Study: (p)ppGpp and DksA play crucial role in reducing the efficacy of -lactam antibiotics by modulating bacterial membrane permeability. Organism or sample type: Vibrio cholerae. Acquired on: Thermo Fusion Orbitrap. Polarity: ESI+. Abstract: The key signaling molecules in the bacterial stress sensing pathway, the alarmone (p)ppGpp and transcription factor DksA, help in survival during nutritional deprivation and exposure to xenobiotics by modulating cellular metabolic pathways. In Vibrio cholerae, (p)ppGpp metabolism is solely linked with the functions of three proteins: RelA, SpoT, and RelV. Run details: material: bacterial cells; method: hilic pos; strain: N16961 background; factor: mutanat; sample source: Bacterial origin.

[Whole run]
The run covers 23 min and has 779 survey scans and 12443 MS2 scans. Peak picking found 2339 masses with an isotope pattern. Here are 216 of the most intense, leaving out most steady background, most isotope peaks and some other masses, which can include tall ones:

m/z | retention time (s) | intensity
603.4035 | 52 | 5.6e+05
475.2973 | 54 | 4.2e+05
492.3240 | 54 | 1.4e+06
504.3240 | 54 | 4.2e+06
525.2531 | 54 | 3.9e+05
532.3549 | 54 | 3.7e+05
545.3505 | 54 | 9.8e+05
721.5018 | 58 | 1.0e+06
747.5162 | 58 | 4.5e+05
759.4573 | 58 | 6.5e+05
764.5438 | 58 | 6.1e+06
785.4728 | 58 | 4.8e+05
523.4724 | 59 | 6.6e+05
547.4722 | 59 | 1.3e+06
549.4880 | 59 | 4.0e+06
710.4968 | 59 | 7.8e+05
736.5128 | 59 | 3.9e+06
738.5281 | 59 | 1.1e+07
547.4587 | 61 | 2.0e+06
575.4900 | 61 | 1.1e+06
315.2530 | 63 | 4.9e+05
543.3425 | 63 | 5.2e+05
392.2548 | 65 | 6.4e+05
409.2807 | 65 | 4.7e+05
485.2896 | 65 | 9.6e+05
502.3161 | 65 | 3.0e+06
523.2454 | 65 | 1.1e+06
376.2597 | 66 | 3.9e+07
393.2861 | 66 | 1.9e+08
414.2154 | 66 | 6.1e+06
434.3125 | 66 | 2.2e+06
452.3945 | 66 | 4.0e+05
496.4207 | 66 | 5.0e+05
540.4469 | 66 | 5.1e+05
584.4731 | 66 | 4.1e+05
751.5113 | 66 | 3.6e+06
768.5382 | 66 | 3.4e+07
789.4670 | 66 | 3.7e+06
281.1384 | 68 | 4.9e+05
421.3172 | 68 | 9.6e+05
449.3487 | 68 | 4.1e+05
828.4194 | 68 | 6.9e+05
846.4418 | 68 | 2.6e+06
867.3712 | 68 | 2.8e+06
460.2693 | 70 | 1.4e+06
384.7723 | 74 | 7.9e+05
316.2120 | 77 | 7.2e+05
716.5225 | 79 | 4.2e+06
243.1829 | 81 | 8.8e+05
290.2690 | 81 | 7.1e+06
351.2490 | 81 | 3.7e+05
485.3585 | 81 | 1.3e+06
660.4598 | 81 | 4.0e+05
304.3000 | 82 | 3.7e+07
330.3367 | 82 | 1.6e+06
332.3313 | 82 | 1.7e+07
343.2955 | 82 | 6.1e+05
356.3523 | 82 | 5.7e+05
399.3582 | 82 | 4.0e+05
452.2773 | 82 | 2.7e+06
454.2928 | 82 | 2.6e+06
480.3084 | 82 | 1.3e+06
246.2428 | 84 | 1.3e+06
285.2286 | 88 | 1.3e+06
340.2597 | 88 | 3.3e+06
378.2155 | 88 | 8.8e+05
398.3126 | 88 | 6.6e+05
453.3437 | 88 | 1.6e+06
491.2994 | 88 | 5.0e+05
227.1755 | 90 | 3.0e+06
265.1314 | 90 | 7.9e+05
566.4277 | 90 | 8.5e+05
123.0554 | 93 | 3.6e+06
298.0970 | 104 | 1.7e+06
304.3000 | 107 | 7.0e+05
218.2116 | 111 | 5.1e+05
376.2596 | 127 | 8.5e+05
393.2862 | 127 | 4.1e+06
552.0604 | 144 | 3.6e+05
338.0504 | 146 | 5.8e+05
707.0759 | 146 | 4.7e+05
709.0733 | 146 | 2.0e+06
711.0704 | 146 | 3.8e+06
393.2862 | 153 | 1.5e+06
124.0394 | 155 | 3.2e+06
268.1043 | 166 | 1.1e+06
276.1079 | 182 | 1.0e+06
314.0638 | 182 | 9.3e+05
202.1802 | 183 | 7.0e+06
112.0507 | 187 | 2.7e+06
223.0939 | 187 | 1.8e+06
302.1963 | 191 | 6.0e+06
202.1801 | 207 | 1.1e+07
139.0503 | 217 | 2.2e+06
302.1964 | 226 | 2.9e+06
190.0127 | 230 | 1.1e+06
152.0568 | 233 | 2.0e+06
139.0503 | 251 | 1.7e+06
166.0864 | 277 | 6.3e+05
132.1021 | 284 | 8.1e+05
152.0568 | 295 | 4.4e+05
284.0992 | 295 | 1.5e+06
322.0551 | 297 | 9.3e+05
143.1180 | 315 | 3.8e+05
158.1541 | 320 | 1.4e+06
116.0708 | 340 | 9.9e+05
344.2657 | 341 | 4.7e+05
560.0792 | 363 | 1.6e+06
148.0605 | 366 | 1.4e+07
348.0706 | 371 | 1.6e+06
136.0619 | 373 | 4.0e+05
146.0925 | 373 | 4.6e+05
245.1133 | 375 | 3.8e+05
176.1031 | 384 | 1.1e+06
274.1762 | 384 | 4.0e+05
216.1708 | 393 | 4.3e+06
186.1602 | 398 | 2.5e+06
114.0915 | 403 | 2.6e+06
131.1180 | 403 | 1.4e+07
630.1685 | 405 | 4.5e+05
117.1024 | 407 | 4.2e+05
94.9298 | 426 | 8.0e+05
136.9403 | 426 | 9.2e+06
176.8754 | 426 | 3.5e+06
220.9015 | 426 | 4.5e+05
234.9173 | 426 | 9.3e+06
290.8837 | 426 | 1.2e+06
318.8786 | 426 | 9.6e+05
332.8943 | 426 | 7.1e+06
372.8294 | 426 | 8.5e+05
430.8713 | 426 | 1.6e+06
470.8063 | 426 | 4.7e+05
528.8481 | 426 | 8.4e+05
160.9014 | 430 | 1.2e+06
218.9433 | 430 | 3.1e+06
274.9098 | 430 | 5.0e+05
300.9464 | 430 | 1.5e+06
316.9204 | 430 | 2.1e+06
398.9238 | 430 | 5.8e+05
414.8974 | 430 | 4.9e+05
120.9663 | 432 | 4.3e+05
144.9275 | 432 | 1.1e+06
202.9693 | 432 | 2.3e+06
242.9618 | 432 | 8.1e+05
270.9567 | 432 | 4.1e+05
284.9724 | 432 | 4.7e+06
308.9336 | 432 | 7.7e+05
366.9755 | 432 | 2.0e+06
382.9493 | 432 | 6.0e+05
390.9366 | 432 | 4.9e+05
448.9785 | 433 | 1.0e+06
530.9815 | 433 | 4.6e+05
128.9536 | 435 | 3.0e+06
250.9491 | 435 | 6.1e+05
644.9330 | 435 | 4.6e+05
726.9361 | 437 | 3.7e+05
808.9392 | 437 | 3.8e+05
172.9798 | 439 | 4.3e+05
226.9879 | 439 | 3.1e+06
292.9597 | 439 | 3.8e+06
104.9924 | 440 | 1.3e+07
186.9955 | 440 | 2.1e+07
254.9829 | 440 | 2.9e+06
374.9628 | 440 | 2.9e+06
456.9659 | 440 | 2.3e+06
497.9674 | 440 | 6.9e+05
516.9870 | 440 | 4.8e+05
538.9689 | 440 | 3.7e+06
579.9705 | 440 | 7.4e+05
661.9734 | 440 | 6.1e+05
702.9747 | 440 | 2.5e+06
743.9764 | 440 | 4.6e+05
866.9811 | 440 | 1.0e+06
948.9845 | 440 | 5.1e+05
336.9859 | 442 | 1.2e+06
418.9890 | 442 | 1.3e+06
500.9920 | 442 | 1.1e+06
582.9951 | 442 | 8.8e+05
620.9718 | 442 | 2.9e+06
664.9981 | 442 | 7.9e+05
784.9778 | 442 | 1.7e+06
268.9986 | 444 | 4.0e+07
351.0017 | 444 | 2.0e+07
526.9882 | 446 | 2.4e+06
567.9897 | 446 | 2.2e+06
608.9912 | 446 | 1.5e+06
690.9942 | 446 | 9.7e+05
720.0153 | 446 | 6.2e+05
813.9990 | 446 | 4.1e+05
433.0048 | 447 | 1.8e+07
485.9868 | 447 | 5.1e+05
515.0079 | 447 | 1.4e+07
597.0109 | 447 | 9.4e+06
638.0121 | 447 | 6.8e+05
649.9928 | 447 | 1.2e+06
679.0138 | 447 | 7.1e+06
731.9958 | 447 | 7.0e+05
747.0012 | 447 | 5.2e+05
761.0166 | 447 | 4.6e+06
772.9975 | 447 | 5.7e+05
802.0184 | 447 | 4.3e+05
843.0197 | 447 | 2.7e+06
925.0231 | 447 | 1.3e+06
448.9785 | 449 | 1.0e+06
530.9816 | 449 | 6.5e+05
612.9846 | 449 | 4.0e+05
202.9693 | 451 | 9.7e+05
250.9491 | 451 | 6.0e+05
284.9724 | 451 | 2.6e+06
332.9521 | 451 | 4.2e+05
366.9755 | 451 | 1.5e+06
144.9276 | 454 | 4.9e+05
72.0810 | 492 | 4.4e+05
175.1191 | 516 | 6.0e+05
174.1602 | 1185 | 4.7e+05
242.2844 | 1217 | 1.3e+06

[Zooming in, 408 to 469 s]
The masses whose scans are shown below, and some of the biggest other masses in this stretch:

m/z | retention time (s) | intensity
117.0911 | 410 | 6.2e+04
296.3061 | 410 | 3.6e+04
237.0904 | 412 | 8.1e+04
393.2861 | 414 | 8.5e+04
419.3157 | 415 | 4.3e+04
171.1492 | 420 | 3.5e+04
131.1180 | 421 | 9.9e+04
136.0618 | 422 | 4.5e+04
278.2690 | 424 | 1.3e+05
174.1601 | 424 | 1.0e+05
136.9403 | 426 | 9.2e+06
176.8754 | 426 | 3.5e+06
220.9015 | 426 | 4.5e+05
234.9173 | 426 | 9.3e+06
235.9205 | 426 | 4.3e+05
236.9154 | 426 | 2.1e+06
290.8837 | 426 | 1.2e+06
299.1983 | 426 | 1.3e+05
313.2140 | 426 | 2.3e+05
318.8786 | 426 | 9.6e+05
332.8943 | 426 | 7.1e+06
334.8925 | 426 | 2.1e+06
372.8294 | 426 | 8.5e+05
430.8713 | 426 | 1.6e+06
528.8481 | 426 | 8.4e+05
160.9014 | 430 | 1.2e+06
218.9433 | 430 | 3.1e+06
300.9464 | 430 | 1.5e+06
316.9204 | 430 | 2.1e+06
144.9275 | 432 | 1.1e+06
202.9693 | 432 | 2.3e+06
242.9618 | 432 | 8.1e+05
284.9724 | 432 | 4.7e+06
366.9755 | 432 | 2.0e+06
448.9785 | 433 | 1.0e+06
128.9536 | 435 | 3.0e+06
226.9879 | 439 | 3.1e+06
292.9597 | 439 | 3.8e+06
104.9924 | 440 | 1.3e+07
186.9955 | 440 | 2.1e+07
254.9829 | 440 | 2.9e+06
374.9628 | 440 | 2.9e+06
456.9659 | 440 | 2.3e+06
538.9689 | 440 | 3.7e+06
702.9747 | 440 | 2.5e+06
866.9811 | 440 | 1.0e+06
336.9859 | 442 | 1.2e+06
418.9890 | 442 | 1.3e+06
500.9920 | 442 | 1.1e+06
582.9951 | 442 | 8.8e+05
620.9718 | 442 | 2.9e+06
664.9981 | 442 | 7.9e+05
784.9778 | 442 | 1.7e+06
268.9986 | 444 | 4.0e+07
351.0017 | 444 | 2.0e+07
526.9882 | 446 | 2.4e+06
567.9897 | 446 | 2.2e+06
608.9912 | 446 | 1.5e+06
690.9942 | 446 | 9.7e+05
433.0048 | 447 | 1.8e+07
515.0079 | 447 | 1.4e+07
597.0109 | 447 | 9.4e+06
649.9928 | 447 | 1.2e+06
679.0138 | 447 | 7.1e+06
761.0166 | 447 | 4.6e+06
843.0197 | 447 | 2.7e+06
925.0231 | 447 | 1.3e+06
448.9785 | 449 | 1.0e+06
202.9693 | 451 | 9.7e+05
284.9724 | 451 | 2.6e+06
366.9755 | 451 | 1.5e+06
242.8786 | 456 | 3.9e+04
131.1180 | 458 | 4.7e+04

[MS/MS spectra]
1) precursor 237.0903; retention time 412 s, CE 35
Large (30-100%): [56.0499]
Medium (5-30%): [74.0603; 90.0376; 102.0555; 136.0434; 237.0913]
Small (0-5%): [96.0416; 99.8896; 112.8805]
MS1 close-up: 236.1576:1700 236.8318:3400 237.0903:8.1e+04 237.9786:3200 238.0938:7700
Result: Ion C8H17N2O4S+, likely [M+H]+ of C8H16N2O4S; structure open.
Peak formulas, by exact mass:
56.0499 C3H6N+
74.0603 C3H8NO+
90.0376 C3H8NS+
102.0555 C4H8NO2+
136.0434 C4H10NO2S+
237.0913 C8H17N2O4S+ precursor
Chance of each structure for C8H16N2O4S [M+H]+:
46% homolanthionine, NC(CCSCCC(N)C(=O)O)C(=O)O
54% none of these

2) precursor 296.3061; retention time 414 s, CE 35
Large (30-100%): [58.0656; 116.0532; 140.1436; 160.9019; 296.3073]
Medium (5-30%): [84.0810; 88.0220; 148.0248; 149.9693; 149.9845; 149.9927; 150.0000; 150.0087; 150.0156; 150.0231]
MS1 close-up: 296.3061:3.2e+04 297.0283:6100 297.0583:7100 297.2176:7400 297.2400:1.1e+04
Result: Unknown.

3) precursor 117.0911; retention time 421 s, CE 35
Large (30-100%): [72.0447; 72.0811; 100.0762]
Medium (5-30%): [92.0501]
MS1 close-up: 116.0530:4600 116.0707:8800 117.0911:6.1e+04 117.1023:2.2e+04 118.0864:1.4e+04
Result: Ion C6H13O2+, likely [M+H]+ of C6H12O2; structure open. Much of the strong signal is not assigned to this ion.

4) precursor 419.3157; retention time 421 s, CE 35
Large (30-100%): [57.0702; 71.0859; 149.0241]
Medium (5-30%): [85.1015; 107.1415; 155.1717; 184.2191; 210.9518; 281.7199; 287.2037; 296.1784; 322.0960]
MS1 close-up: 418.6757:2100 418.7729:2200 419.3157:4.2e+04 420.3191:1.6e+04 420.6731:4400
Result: Candidate ion formulas, none certain: C26H43O4+ 0.65. The first would be C26H42O4 as [M+H]+. If C26H43O4+: assigned ions: 149.0241 C8H5O3+, 85.1015 C6H13+, 71.0859 C5H11+, 57.0702 C4H9+.

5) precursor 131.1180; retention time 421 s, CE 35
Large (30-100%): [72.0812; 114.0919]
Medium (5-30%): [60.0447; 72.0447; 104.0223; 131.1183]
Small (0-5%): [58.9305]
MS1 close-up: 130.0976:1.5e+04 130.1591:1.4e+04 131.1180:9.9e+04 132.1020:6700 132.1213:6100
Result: Likely N-acetylputrescine, CC(=O)NCCCCN (C6H14N2O, [M+H]+).
Peak formulas, by exact mass:
60.0447 C2H6NO+ (loss of C4H9N)
72.0447 C3H6NO+ (loss of C3H9N)
72.0812 C4H10N+ (*CCCCN)
114.0919 C6H12NO+ (loss of NH3)
131.1183 C6H15N2O+ precursor
Chance of each structure for C6H14N2O [M+H]+:
83% N-acetylputrescine, CC(=O)NCCCCN
17% none of these

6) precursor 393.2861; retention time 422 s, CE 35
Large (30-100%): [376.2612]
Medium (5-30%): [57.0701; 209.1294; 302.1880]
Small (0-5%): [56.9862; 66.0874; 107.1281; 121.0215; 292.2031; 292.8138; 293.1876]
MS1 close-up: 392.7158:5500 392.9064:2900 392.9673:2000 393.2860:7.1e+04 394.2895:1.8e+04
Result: [M+NH4]+ of C21H33N3O3; a weak lead is CC(C)(C)C(=O)Nc1cc(NC(=O)C(C)(C)C)cc(NC(=O)C(C)(C)C)c1 or something close to it.
Peak formulas, by exact mass:
57.0701 C4H9+
209.1294 C11H17N2O2+
292.2031 C16H26N3O2+
293.1876 C16H25N2O3+
302.1880 C19H26O3+•
376.2612 C21H34N3O3+ (loss of NH3)
Chance of each structure for C21H33N3O3 [M+NH4]+:
36% CC(C)(C)C(=O)Nc1cc(NC(=O)C(C)(C)C)cc(NC(=O)C(C)(C)C)c1
64% none of these

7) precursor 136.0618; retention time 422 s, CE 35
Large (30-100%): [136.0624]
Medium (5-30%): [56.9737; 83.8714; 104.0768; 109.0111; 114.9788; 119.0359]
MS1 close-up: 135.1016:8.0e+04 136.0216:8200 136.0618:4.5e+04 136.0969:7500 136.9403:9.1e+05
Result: Composition C5H6N5+; not identified further.

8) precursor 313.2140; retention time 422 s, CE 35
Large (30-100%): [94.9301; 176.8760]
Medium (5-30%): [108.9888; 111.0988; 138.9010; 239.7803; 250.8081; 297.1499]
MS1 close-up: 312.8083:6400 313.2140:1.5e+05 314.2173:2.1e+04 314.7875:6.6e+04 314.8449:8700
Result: Ion formula probably C16H34KO3+. This ion alone may not settle the call. Much of the strong signal is not assigned to this ion.

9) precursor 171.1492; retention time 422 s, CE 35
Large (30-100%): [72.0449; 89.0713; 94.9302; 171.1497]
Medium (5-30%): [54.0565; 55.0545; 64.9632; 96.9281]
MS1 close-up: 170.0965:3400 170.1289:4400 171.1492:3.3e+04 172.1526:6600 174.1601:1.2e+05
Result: Ion C9H19N2O+, likely [M+H]+ of C9H18N2O; structure open. A better scan would help confirm this.
Peak formulas, by exact mass:
55.0545 C4H7+
72.0449 C3H6NO+ (loss of C6H13N)
89.0713 C3H9N2O+ (loss of C6H10)
171.1497 C9H19N2O+ precursor
Chance of each structure for C9H18N2O [M+H]+:
34% 3-Cyclohexyl-1,1-dimethylurea, CN(C)C(=O)NC1CCCCC1
66% none of these

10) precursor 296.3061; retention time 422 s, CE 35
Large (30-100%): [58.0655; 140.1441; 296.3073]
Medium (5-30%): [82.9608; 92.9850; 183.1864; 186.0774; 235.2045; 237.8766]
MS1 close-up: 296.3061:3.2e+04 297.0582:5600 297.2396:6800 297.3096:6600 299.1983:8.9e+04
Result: Ion formula probably C18H38N3+.
Peak formulas, by exact mass:
58.0655 C3H8N+
140.1441 C9H18N+
183.1864 C11H23N2+
296.3073 C18H38N3+ precursor

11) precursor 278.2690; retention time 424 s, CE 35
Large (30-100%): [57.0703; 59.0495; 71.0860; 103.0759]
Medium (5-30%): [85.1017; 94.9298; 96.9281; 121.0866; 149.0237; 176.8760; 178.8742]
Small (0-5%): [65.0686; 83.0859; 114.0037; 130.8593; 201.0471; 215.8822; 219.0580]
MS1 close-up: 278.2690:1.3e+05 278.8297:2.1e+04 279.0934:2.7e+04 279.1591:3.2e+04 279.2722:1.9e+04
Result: [M+NH4]+ of C15H32O3; a weak lead is 1-[2-(2-methoxyethoxy)ethoxy]decane, CCCCCCCCCCOCCOCCOC or something close to it.
Peak formulas, by exact mass:
57.0703 C4H9+
59.0495 C3H7O+
71.0860 C5H11+
85.1017 C6H13+
103.0759 C5H11O2+
121.0866 C5H13O3+

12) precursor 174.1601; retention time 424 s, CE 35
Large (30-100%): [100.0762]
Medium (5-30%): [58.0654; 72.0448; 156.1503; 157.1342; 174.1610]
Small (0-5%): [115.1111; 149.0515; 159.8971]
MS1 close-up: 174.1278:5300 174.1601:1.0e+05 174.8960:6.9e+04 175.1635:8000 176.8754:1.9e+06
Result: [M+H]+ of C8H19N3O; a weak lead is N-[3-(3-aminopropylamino)propyl]acetamide, CC(=O)NCCCNCCCN or something close to it. Class: Carboxylic acids and derivatives.
Peak formulas, by exact mass:
58.0654 C3H8N+
72.0448 C3H6NO+
100.0762 C5H10NO+ (loss of C3H10N2)
156.1503 C8H18N3+ (loss of H2O)
157.1342 C8H17N2O+ (loss of NH3)
174.1610 C8H20N3O+ precursor
Chance of each structure for C8H19N3O [M+H]+:
38% N-[3-(3-aminopropylamino)propyl]acetamide, CC(=O)NCCCNCCCN
62% none of these

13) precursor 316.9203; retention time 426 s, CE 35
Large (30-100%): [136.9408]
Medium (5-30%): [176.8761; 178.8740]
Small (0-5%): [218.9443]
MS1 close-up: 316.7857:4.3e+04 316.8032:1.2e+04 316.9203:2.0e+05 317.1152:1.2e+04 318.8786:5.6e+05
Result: Likely inorganic or metal-containing ion.

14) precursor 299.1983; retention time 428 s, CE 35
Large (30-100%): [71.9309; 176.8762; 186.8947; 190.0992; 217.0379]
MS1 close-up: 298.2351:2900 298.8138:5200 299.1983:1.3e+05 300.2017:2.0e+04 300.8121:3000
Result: Composition C15H32KO3+; not identified further. This ion alone may not settle the call. Much of the strong signal is not assigned to this ion.

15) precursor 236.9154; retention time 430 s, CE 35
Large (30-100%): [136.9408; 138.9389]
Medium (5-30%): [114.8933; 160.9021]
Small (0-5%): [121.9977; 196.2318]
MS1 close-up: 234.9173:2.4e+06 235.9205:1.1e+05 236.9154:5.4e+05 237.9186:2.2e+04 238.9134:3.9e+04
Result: Likely inorganic or metal-containing ion.

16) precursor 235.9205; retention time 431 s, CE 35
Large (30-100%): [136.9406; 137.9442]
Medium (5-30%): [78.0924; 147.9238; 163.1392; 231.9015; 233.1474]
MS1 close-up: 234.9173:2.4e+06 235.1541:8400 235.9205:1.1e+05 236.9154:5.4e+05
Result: Likely inorganic or metal-containing ion.

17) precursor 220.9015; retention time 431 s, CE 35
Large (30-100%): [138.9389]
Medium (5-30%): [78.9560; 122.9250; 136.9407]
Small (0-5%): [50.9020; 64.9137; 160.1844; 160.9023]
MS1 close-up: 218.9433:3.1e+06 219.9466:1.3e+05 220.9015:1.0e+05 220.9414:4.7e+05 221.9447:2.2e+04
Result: Likely salt cluster ion: CH4O6PK2+. A better scan would help confirm this. The spectrum may be mixed.

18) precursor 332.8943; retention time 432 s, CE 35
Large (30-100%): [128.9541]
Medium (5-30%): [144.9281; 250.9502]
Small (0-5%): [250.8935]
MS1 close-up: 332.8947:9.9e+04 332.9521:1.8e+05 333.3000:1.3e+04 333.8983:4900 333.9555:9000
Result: Likely inorganic or metal-containing ion. The spectrum may be mixed.

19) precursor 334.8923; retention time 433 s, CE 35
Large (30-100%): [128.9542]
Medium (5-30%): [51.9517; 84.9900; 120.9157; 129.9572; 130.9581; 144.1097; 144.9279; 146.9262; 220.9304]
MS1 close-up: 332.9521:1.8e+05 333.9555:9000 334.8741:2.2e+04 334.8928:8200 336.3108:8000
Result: Likely inorganic or metal-containing ion. The spectrum may be mixed.

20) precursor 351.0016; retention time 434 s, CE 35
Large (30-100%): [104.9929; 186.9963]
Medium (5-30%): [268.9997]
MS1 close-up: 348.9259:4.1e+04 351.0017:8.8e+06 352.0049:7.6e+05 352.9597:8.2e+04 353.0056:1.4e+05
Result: Likely salt cluster ion: C8H12O8Na5+.

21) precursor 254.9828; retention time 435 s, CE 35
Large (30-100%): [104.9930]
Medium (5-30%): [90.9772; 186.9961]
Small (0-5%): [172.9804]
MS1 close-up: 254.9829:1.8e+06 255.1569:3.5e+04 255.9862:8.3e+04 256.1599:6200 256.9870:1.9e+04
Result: Likely salt cluster ion: C5H7O6Na4+.

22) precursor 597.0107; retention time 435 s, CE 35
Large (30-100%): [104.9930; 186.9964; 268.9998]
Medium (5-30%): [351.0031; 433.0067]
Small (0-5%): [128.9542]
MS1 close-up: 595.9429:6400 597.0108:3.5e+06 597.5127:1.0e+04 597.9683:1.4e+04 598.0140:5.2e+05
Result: Likely salt cluster ion: C14H21O14Na8+.

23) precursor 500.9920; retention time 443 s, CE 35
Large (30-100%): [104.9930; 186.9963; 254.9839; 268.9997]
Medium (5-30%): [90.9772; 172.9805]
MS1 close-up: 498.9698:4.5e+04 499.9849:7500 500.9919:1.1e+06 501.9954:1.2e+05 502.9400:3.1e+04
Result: Likely inorganic or metal-containing ion. A better scan would help confirm this.

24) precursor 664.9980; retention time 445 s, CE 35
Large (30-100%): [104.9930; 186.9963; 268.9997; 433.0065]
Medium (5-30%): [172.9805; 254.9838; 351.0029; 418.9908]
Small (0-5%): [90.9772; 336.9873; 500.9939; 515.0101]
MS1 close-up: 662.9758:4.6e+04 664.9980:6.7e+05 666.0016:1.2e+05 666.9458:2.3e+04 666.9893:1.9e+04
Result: Candidate ion formulas, none certain: C17H18N2O24P+ 0.08.

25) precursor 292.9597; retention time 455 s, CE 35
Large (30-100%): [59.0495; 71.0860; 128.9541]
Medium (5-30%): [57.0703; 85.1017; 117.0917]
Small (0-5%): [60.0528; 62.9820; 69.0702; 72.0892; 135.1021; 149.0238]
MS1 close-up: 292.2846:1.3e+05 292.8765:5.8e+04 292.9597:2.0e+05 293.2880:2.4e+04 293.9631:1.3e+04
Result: Unassigned. The spectrum may be mixed.

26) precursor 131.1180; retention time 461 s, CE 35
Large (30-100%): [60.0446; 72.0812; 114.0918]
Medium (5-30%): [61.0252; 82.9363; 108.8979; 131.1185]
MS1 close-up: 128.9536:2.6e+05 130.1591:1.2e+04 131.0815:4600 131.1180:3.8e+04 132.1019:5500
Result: Ion C6H15N2O+, likely [M+H]+ of C6H14N2O; structure open.
Peak formulas, by exact mass:
60.0446 C2H6NO+ (loss of C4H9N)
72.0812 C4H10N+ (loss of C2H5NO)
114.0918 C6H12NO+ (loss of NH3)
131.1185 C6H15N2O+ precursor
Chance of each structure for C6H14N2O [M+H]+:
48% N-acetylputrescine, CC(=O)NCCCCN
52% none of these

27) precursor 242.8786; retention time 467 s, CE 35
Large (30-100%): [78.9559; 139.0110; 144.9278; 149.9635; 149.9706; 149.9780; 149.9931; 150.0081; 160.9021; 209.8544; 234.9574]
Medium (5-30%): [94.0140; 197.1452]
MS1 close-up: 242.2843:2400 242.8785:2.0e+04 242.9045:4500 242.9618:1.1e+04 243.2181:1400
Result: Likely inorganic or metal-containing ion.

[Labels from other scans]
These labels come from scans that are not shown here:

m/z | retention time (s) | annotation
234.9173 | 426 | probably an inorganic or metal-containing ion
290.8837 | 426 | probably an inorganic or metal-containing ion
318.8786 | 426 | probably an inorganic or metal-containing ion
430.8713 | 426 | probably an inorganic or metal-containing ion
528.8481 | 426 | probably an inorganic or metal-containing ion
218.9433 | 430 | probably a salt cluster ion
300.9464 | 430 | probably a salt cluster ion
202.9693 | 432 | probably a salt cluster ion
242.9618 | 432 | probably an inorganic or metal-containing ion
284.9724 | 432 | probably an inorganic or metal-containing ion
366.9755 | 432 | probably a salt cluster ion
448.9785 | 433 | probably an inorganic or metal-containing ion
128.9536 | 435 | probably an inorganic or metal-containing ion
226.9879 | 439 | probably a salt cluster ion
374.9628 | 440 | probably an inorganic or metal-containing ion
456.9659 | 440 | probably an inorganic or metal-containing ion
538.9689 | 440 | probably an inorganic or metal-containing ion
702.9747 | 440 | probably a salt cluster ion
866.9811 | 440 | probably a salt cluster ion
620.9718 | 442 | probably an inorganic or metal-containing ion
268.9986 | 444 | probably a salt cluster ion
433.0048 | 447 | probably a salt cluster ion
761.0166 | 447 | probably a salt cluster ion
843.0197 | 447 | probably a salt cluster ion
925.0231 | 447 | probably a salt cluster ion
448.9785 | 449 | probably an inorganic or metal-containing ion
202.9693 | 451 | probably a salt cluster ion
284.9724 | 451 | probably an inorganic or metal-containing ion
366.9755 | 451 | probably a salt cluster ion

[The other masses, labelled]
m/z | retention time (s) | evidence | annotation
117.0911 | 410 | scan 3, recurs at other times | probably C6H12O2 [M+H]+ (the spectrum may be mixed) (perhaps background, or a peak's tail)
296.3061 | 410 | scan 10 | tentatively C18H38N3+
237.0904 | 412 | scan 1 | probably C8H16N2O4S [M+H]+
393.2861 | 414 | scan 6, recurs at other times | tentatively CC(C)(C)C(=O)Nc1cc(NC(=O)C(C)(C)C)cc(NC(=O)C(C)(C)C)c1 or an isomer, C21H33N3O3 [M+NH4]+, usually a lab contaminant (perhaps background, or a peak's tail)
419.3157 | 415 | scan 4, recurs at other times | unlabelled (perhaps background, or a peak's tail)
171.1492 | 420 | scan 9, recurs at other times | probably C9H18N2O [M+H]+ (perhaps background, or a peak's tail)
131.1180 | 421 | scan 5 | likely N-acetylputrescine, C6H14N2O [M+H]+
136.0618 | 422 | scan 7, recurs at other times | probably C5H6N5+ (perhaps background, or a peak's tail)
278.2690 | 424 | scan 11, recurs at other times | tentatively 1-[2-(2-methoxyethoxy)ethoxy]decane or an isomer, C15H32O3 [M+NH4]+, usually a lab contaminant (perhaps background, or a peak's tail)
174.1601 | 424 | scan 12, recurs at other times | tentatively N-[3-(3-aminopropylamino)propyl]acetamide or an isomer, C8H19N3O [M+H]+ (perhaps background, or a peak's tail)
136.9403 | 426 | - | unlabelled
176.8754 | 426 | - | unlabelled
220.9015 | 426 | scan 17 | probably a salt cluster ion
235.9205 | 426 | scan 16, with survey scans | probably an isotope peak of 234.9173
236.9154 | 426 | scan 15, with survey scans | probably an isotope peak of 234.9173
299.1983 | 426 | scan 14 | probably C15H32KO3+ (the spectrum may be mixed)
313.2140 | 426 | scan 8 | tentatively C16H34KO3+ (the spectrum may be mixed)
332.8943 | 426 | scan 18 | probably an inorganic or metal-containing ion
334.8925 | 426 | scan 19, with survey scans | probably an isotope peak of 332.8943
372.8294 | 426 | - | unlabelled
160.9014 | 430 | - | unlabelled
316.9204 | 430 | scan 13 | probably an inorganic or metal-containing ion
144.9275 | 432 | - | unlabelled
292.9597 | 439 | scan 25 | unlabelled
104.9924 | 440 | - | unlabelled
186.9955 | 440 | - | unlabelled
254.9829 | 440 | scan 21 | probably a salt cluster ion
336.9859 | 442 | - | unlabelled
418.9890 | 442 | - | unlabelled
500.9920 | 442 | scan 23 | probably an inorganic or metal-containing ion
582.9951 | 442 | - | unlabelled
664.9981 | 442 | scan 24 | unlabelled
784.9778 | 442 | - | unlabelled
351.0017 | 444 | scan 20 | probably a salt cluster ion
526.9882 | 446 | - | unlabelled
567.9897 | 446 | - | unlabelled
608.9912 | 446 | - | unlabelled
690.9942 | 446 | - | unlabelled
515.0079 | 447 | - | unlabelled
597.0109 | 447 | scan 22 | probably a salt cluster ion
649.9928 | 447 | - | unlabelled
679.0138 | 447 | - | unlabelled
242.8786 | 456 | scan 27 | probably an inorganic or metal-containing ion
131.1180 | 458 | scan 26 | probably C6H14N2O [M+H]+